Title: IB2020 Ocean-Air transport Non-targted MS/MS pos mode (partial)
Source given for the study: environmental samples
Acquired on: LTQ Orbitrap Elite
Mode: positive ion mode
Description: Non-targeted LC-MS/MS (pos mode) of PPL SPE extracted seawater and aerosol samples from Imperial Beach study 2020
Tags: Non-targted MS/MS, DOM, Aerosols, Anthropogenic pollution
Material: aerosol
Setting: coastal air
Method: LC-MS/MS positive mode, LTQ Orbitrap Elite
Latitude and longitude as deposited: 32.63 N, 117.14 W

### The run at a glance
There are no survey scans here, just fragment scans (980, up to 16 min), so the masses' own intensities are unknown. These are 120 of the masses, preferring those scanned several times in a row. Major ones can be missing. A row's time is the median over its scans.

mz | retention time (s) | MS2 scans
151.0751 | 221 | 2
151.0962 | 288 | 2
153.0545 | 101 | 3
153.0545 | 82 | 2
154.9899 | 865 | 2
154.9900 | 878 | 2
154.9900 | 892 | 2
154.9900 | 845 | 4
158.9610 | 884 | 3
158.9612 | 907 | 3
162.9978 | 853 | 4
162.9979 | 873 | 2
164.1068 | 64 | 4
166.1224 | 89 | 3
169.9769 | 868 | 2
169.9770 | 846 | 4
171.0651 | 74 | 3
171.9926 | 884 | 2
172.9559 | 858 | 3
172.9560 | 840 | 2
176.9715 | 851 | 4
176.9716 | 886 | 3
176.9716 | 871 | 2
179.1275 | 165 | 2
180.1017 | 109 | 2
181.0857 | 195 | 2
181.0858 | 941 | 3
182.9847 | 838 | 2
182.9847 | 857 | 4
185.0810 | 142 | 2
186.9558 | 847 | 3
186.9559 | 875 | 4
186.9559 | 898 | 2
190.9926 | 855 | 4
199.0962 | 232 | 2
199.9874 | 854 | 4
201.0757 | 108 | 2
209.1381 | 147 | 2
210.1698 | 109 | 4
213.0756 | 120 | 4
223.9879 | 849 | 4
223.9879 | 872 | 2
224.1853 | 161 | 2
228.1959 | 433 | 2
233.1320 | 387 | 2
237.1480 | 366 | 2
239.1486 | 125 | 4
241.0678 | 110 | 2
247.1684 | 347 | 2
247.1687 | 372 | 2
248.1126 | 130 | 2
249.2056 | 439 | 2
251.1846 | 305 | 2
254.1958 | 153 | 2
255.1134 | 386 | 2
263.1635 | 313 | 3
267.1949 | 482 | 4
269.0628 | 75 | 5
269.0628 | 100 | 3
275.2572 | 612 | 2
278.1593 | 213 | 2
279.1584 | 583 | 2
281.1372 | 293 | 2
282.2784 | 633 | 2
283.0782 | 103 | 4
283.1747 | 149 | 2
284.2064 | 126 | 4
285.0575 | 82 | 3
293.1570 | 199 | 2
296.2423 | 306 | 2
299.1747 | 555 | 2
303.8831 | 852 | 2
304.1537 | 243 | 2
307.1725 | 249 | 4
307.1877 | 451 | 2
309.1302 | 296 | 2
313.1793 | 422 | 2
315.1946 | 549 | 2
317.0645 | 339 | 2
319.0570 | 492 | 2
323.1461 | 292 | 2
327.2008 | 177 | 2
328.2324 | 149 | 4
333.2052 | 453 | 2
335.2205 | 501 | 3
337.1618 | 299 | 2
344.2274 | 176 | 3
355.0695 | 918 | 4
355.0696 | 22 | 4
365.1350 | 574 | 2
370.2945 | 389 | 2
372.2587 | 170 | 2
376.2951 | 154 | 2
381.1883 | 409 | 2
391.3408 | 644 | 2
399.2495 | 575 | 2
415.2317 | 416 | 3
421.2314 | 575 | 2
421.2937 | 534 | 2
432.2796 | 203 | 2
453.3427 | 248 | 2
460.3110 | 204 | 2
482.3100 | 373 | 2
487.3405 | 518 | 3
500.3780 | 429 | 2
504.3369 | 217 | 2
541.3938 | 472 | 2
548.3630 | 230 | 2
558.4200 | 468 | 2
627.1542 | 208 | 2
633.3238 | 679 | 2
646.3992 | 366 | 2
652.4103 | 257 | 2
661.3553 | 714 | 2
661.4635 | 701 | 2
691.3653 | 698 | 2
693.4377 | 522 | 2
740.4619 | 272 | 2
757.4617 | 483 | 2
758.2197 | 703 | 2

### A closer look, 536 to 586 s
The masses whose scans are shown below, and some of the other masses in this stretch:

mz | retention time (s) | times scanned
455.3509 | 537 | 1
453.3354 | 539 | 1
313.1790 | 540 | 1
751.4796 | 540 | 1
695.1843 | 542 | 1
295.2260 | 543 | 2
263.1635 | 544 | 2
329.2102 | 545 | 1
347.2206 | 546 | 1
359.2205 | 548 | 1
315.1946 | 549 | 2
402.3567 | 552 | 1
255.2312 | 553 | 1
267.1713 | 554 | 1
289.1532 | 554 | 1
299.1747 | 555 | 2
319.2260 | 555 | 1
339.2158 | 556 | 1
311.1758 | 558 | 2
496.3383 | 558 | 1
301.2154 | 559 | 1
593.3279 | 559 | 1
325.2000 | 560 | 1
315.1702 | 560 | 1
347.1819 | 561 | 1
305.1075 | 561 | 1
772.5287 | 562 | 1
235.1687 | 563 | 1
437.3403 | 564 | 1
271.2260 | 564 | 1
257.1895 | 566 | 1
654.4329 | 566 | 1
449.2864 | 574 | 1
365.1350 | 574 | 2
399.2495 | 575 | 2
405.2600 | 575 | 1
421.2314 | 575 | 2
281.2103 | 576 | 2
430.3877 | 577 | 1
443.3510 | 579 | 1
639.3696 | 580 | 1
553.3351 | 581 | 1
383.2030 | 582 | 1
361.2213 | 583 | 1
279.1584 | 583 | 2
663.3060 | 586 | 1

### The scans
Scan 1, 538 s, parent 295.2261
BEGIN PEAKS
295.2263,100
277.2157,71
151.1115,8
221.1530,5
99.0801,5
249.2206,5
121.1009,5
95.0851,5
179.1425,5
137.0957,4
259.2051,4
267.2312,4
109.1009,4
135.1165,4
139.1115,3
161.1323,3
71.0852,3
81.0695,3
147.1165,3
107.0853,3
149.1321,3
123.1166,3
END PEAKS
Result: C18H31O3+; most likely C18H30O3 as [M+H]+. No structure assigned.
Peak assignments: 71.0852 C5H11+; 81.0695 C6H9+; 95.0851 C7H11+; 99.0801 C6H11O+; 107.0853 C8H11+; 109.1009 C8H13+; 121.1009 C9H13+; 135.1165 C10H15+; 137.0957 C9H13O+; 139.1115 C9H15O+; 147.1165 C11H15+; 151.1115 C10H15O+; 161.1323 C12H17+; 179.1425 C12H19O+; 221.1530 C14H21O2+ (C4H10O lost); 249.2206 C17H29O+ (CH2O2 lost); 259.2051 C18H27O+ (2 H2O lost); 267.2312 C17H31O2+ (CO lost); 277.2157 C18H29O2+ (H2O lost); 295.2263 precursor

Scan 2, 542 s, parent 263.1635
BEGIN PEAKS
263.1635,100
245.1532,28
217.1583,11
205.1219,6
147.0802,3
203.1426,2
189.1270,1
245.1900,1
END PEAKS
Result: The ion is C16H23O3+.
Peak assignments: 147.0802 C10H11O+; 203.1426 C14H19O+ (C2H4O2 lost); 205.1219 C13H17O2+ (C3H6O lost); 217.1583 C15H21O+ (CH2O2 lost); 245.1532 C16H21O2+ (H2O lost); 263.1635 precursor

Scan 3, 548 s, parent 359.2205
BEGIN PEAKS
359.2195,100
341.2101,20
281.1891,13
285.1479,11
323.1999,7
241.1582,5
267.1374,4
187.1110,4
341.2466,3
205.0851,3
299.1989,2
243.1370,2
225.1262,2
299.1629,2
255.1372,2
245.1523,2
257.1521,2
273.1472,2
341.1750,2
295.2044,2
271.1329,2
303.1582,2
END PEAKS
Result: The ion is C22H31O4+.
Peak assignments: 187.1110 C13H15O+; 205.0851 C12H13O3+; 225.1262 C16H17O+; 241.1582 C17H21O+; 243.1370 C16H19O2+; 245.1523 C16H21O2+; 255.1372 C17H19O2+; 257.1521 C17H21O2+; 271.1329 C17H19O3+ (C5H12O lost); 273.1472 C17H21O3+ (C5H10O lost); 281.1891 C20H25O+ (C2H6O3 lost); 285.1479 C18H21O3+ (C4H10O lost); 295.2044 C21H27O+ (CH2O2 + H2O lost); 299.1629 C19H23O3+ (C3H8O lost); 299.1989 C20H27O2+ (C2H4O2 lost); 303.1582 C18H23O4+ (C4H8 lost); 323.1999 C22H27O2+ (2 H2O lost); 341.2101 C22H29O3+ (H2O lost); 359.2195 precursor

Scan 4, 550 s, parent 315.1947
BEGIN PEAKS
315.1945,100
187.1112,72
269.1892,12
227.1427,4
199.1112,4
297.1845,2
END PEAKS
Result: [M+H]+ of 1,4a-dimethyl-9-oxo-7-propan-2-yl-3,4,10,10a-tetrahydro-2H-phenanthrene-1-carboxylic acid (C20H26O3); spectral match. CC(C)c1ccc2c(c1)C(=O)CC1C(C)(C(=O)O)CCCC21C.
Peak assignments: 187.1112 C13H15O+; 199.1112 C14H15O+; 227.1427 C16H19O+ (C4H8O2 lost); 269.1892 C19H25O+ (CH2O2 lost); 315.1945 precursor

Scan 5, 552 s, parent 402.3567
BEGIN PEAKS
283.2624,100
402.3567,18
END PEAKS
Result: Likely 2-hexadecanoyloxyethyl-bis(2-hydroxyethyl)-methylazanium, CCCCCCCCCCCCCCCC(=O)OCC[N+](C)(CCO)CCO or a close isomer (C23H48NO4, [M]+).
Peak assignments: 283.2624 C18H35O2+; 402.3567 precursor

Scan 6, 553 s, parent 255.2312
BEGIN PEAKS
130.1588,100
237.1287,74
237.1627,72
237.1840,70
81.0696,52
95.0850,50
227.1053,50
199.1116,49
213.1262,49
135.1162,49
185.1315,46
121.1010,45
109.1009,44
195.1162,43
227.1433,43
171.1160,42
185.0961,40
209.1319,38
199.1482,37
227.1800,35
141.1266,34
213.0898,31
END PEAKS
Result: Tentative composition C16H31O2+.

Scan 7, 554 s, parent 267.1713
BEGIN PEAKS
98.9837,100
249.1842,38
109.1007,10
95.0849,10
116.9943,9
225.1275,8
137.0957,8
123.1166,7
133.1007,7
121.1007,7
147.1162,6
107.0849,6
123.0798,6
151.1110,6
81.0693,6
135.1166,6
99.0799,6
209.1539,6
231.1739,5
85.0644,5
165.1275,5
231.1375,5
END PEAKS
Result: Fragments with one fitting formula: 165.1275 C11H17O+, 151.1110 C10H15O+, 147.1162 C11H15+, 137.0957 C9H13O+, 135.1166 C10H15+, 133.1007 C10H13+, 123.1166 C9H15+, 123.0798 C8H11O+, 121.1007 C9H13+, 109.1007 C8H13+, 107.0849 C8H11+, 99.0799 C6H11O+, 95.0849 C7H11+, 85.0644 C5H9O+, 81.0693 C6H9+.

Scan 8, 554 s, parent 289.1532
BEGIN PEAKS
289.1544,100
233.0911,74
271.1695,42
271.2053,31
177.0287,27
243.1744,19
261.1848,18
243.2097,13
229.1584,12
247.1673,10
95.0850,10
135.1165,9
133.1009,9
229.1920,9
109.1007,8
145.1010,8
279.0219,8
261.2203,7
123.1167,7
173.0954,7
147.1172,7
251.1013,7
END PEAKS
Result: Likely Tributyl phosphate, CCCCOP(=O)(OCCCC)OCCCC or a close isomer (C12H27O4P, [M+Na]+).

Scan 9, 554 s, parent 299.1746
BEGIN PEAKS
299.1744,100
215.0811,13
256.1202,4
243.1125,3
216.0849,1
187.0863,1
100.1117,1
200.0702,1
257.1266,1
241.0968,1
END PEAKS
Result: [M+H]+ of 6PPD-quinone (C18H22N2O2); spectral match. CC(C)CC(C)NC1=CC(=O)C(Nc2ccccc2)=CC1=O.
Peak assignments: 100.1117 C6H14N+; 187.0863 C11H11N2O+; 200.0702 C12H10NO2+ (C6H13N lost); 215.0811 C12H11N2O2+ (C6H12 lost); 241.0968 C14H13N2O2+ (piece *C(C)NC1=CC(=O)C(Nc2ccccc2)=CC1=O); 243.1125 C14H15N2O2+ (piece *C(C)NC1=CC(=O)C(Nc2ccccc2)=CC1=O); 256.1202 C15H16N2O2+•; 257.1266 C15H17N2O2+ (C3H6 lost); 299.1744 precursor

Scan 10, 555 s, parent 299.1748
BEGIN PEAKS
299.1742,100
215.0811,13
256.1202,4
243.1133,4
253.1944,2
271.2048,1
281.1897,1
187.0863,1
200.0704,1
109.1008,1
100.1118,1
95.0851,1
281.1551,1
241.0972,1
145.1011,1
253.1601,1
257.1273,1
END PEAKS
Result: Level 3: C18H22N2O2 | [M+H]+ | 6PPD-quinone or isomer | CC(C)CC(C)NC1=CC(=O)C(Nc2ccccc2)=CC1=O.
Peak assignments: 100.1118 C6H14N+; 187.0863 C11H11N2O+; 215.0811 C12H11N2O2+ (C6H12 lost); 241.0972 C14H13N2O2+ (C4H10 lost); 256.1202 C15H16N2O2+•; 299.1742 precursor

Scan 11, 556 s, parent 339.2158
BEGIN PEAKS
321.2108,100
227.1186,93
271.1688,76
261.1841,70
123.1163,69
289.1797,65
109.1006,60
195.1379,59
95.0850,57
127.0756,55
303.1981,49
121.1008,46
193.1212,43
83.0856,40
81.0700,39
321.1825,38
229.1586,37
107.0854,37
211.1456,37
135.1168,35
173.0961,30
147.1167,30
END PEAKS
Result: Tentative composition C19H31O5+.
Peak assignments: 81.0700 C6H9+; 83.0856 C6H11+; 95.0850 C7H11+; 107.0854 C8H11+; 109.1006 C8H13+; 121.1008 C9H13+; 123.1163 C9H15+; 127.0756 C7H11O2+; 135.1168 C10H15+; 147.1167 C11H15+; 173.0961 C12H13O+; 193.1212 C12H17O2+; 195.1379 C12H19O2+; 229.1586 C16H21O+; 261.1841 C17H25O2+ (C2H6O3 lost); 271.1688 C18H23O2+; 289.1797 C18H25O3+
Chance of each structure for C19H30O5 [M+H]+: COC(=O)C=C(C)C=C(C)CC(C)CCCCC1OC(=O)C1CO, p=0.14; other, p=0.86

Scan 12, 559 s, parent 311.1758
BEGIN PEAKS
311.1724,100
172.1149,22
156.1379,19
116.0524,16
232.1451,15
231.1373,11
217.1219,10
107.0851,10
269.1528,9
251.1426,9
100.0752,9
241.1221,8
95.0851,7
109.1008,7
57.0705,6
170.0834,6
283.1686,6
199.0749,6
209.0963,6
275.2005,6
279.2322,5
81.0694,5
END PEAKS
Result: Fragments with one fitting formula: 156.1379 C9H18NO+, 109.1008 C8H13+, 107.0851 C8H11+, 100.0752 C5H10NO+, 95.0851 C7H11+, 81.0694 C6H9+.

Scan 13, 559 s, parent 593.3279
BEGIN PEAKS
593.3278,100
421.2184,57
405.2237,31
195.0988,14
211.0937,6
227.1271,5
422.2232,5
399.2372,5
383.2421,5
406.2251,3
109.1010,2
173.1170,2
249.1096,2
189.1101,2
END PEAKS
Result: Tentative composition C30H50NaO10+.
Peak assignments: 109.1010 C8H13+; 173.1170 C9H17O3+; 195.0988 C9H16NaO3+; 211.0937 C9H16NaO4+; 227.1271 C12H19O4+; 383.2421 C21H35O6+; 399.2372 C21H35O7+; 405.2237 C21H34NaO6+; 421.2184 C21H34NaO7+; 593.3278 precursor

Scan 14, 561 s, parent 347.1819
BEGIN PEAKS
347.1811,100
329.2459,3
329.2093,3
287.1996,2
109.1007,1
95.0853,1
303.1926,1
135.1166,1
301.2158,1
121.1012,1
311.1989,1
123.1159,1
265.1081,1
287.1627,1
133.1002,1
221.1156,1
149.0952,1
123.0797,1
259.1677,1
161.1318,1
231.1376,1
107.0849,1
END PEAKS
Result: C18H28NaO5+; most likely C18H28O5 as [M+Na]+. No structure assigned.
Peak assignments: 95.0853 C7H11+; 107.0849 C8H11+; 109.1007 C8H13+; 121.1012 C9H13+; 123.0797 C8H11O+; 123.1159 C9H15+; 133.1002 C10H13+; 135.1166 C10H15+; 149.0952 C10H13O+; 161.1318 C12H17+; 221.1156 C13H17O3+; 231.1376 C15H19O2+; 259.1677 C17H23O2+; 287.1627 C18H23O3+; 303.1926 C17H28NaO3+ (CO2 lost); 347.1811 precursor
Chance of each structure for C18H28O5 [M+Na]+: Hymeglusin, CC(=CC(=O)O)C=C(C)CC(C)CCCCC1OC(=O)C1CO, p=0.23; other, p=0.77

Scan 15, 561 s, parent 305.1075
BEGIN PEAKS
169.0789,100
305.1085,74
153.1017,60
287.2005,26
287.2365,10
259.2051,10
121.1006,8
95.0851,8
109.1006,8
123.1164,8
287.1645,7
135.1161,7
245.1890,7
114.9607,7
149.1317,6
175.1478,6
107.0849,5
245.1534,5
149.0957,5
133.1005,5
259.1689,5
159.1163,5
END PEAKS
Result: [M+H]+ of C12H21N2O3PS; best candidate, uncertain: diazinon, CCOP(=S)(OCC)Oc1cc(C)nc(C(C)C)n1.

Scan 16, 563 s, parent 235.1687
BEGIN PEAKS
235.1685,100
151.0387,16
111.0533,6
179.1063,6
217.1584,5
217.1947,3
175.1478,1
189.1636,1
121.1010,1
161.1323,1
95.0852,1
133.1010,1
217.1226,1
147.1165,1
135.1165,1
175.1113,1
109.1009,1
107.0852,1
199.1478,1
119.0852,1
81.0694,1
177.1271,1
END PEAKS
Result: C15H23O2+; most likely C15H22O2 as [M+H]+. No structure assigned.

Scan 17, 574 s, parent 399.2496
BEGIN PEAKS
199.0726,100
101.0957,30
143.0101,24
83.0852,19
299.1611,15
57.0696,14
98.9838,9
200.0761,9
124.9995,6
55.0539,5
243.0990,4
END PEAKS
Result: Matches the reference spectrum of Tri(butoxyethyl)phosphate. Formula C18H39O7P, ion [M+H]+, structure O(CCCC)CCOP(=O)(OCCOCCCC)OCCOCCCC.
Peak assignments: 57.0696 C4H9+; 83.0852 C6H11+; 98.9838 H4O4P+; 101.0957 C6H13O+; 124.9995 C2H6O4P+; 143.0101 C2H8O5P+; 199.0726 C6H16O5P+; 243.0990 C8H20O6P+; 299.1611 C12H28O6P+

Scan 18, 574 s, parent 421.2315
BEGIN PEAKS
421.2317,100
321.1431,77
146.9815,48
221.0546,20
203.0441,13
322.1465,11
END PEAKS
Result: Comes out with scan 17, and the two masses fit one molecule, C18H39O7P, as [M+H]+ there and [M+Na]+ here. The ion is then C18H39NaO7P+.
Peak assignments: 146.9815 C2H5NaO4P+; 203.0441 C6H13NaO4P+; 221.0546 C6H15NaO5P+; 321.1431 C12H27NaO6P+; 421.2317 precursor
Chance of each structure for C18H39O7P [M+Na]+: Tri(butoxyethyl)phosphate, CCCCOCCOP(=O)(OCCOCCCC)OCCOCCCC, p=0.17; other, p=0.83

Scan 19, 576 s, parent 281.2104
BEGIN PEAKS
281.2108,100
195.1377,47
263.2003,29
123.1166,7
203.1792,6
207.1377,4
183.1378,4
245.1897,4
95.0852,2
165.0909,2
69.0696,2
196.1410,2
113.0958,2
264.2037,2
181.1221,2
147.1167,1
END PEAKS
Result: C17H29O3+; most likely C17H28O3 as [M+H]+. No structure assigned.
Peak assignments: 69.0696 C5H9+; 95.0852 C7H11+; 123.1166 C9H15+; 165.0909 C10H13O2+; 183.1378 C11H19O2+ (C6H10O lost); 195.1377 C12H19O2+ (C5H10O lost); 203.1792 C15H23+ (C2H6O3 lost); 207.1377 C13H19O2+ (C4H10O lost); 245.1897 C17H25O+ (2 H2O lost); 263.2003 C17H27O2+ (H2O lost); 281.2108 precursor

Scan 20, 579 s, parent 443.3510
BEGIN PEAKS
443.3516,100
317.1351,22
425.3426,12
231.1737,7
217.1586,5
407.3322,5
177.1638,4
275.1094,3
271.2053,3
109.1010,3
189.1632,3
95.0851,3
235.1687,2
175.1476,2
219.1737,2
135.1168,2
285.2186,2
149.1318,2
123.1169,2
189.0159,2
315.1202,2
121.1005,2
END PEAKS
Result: C29H47O3+; most likely C29H46O3 as [M+H]+. No structure assigned.

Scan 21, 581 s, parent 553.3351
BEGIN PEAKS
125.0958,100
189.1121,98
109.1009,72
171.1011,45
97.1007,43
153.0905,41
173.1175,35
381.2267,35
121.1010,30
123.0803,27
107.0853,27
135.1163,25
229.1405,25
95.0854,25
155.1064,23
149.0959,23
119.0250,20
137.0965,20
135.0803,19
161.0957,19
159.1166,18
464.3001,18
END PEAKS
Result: Tentative composition C30H49O9+.
Peak assignments: 95.0854 C7H11+; 97.1007 C7H13+; 107.0853 C8H11+; 109.1009 C8H13+; 121.1010 C9H13+; 123.0803 C8H11O+; 125.0958 C8H13O+; 135.0803 C9H11O+; 135.1163 C10H15+; 137.0965 C9H13O+; 149.0959 C10H13O+; 153.0905 C9H13O2+; 155.1064 C9H15O2+; 159.1166 C12H15+; 161.0957 C11H13O+; 171.1011 C9H15O3+; 173.1175 C9H17O3+; 189.1121 C9H17O4+; 381.2267 C21H33O6+

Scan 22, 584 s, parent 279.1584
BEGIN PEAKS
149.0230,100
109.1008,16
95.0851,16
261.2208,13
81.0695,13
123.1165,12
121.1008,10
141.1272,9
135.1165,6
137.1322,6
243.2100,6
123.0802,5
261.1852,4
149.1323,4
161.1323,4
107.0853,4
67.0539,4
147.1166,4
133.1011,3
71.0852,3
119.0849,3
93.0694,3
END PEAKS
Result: C16H23O4+; most likely C16H22O4 as [M+H]+. No structure assigned.
Peak assignments: 81.0695 C6H9+; 95.0851 C7H11+; 109.1008 C8H13+; 121.1008 C9H13+; 123.0802 C8H11O+; 123.1165 C9H15+; 135.1165 C10H15+; 137.1322 C10H17+; 141.1272 C9H17O+; 149.0230 C8H5O3+; 149.1323 C11H17+
Chance of each structure for C16H22O4 [M+H]+: Dibutyl phthalate, CCCCOC(=O)c1ccccc1C(=O)OCCCC, p=0.20; MEHP, CCCCC(CC)COC(=O)c1ccccc1C(=O)O, p=0.12; Diisobutyl phthalate, CC(C)COC(=O)c1ccccc1C(=O)OCC(C)C, p=0.09; Octyl hydrogen phthalate, CCCCCCCCOC(=O)c1ccccc1C(=O)O, p=0.09; other, p=0.50

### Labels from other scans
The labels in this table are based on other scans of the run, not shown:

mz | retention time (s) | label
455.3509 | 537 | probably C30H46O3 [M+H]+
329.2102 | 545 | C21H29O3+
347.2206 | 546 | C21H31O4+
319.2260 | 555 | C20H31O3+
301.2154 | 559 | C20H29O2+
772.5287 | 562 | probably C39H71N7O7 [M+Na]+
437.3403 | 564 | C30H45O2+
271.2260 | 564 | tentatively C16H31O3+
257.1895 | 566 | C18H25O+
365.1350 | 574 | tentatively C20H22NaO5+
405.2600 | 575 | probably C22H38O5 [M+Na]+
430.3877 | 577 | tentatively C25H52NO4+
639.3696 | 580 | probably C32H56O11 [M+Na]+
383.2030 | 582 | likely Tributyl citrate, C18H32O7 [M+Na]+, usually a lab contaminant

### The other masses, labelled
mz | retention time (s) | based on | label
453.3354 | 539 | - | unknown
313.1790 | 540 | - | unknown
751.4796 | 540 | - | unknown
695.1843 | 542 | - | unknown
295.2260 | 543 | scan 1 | probably C18H30O3 [M+H]+
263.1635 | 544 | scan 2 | C16H23O3+
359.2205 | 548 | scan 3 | C22H31O4+
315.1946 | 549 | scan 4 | putatively 1,4a-dimethyl-9-oxo-7-propan-2-yl-3,4,10,10a-tetrahydro-2H-phenanthrene-1-carboxylic acid, C20H26O3 [M+H]+
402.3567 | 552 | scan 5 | likely 2-hexadecanoyloxyethyl-bis(2-hydroxyethyl)-methylazanium or an isomer, C23H48NO4 [M]+, usually a lab contaminant
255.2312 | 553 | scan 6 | tentatively C16H31O2+
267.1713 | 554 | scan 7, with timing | probably [M+H]+ of the molecule that gives 289.1532 (likely Tributyl phosphate or an isomer), usually a lab contaminant
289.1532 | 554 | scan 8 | likely Tributyl phosphate or an isomer, C12H27O4P [M+Na]+, usually a lab contaminant
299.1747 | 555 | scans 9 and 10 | putatively 6PPD-quinone, C18H22N2O2 [M+H]+, usually a lab contaminant
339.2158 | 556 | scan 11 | tentatively C19H31O5+
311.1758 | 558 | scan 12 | unknown
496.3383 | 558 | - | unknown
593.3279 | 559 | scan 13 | tentatively C30H50NaO10+
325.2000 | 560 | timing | probably [M+H]+ of the molecule that gives 347.1819 (C18H28O5)
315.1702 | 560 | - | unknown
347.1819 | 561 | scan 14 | probably C18H28O5 [M+Na]+
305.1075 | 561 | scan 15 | tentatively diazinon, C12H21N2O3PS [M+H]+
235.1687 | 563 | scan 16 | probably C15H22O2 [M+H]+
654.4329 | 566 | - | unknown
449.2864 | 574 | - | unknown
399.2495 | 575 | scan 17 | putatively Tri(butoxyethyl)phosphate, C18H39O7P [M+H]+, usually a lab contaminant
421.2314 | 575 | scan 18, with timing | probably [M+Na]+ of the molecule that gives 399.2495 (putatively Tri(butoxyethyl)phosphate), usually a lab contaminant
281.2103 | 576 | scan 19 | probably C17H28O3 [M+H]+
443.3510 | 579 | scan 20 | probably C29H46O3 [M+H]+
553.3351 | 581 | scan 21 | tentatively C30H49O9+
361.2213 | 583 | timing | probably [M+H]+ of the molecule that gives 383.2030 (likely Tributyl citrate), usually a lab contaminant
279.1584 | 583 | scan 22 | probably C16H22O4 [M+H]+
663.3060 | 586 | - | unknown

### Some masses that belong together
- At 554 s, 2 masses probably come from one molecule, likely Tributyl phosphate or an isomer (C12H27O4P), usually a lab contaminant: 289.1532 [M+Na]+ and 267.1713 [M+H]+.
- At 561 s, 2 masses probably come from one molecule, C18H28O5: 347.1819 [M+Na]+ and 325.2000 [M+H]+.
- At 575 s, 2 masses probably come from one molecule, putatively Tri(butoxyethyl)phosphate (C18H39O7P), usually a lab contaminant: 399.2495 [M+H]+ and 421.2314 [M+Na]+.
- At 582 s, 2 masses probably come from one molecule, likely Tributyl citrate (C18H32O7), usually a lab contaminant: 383.2030 [M+Na]+ and 361.2213 [M+H]+.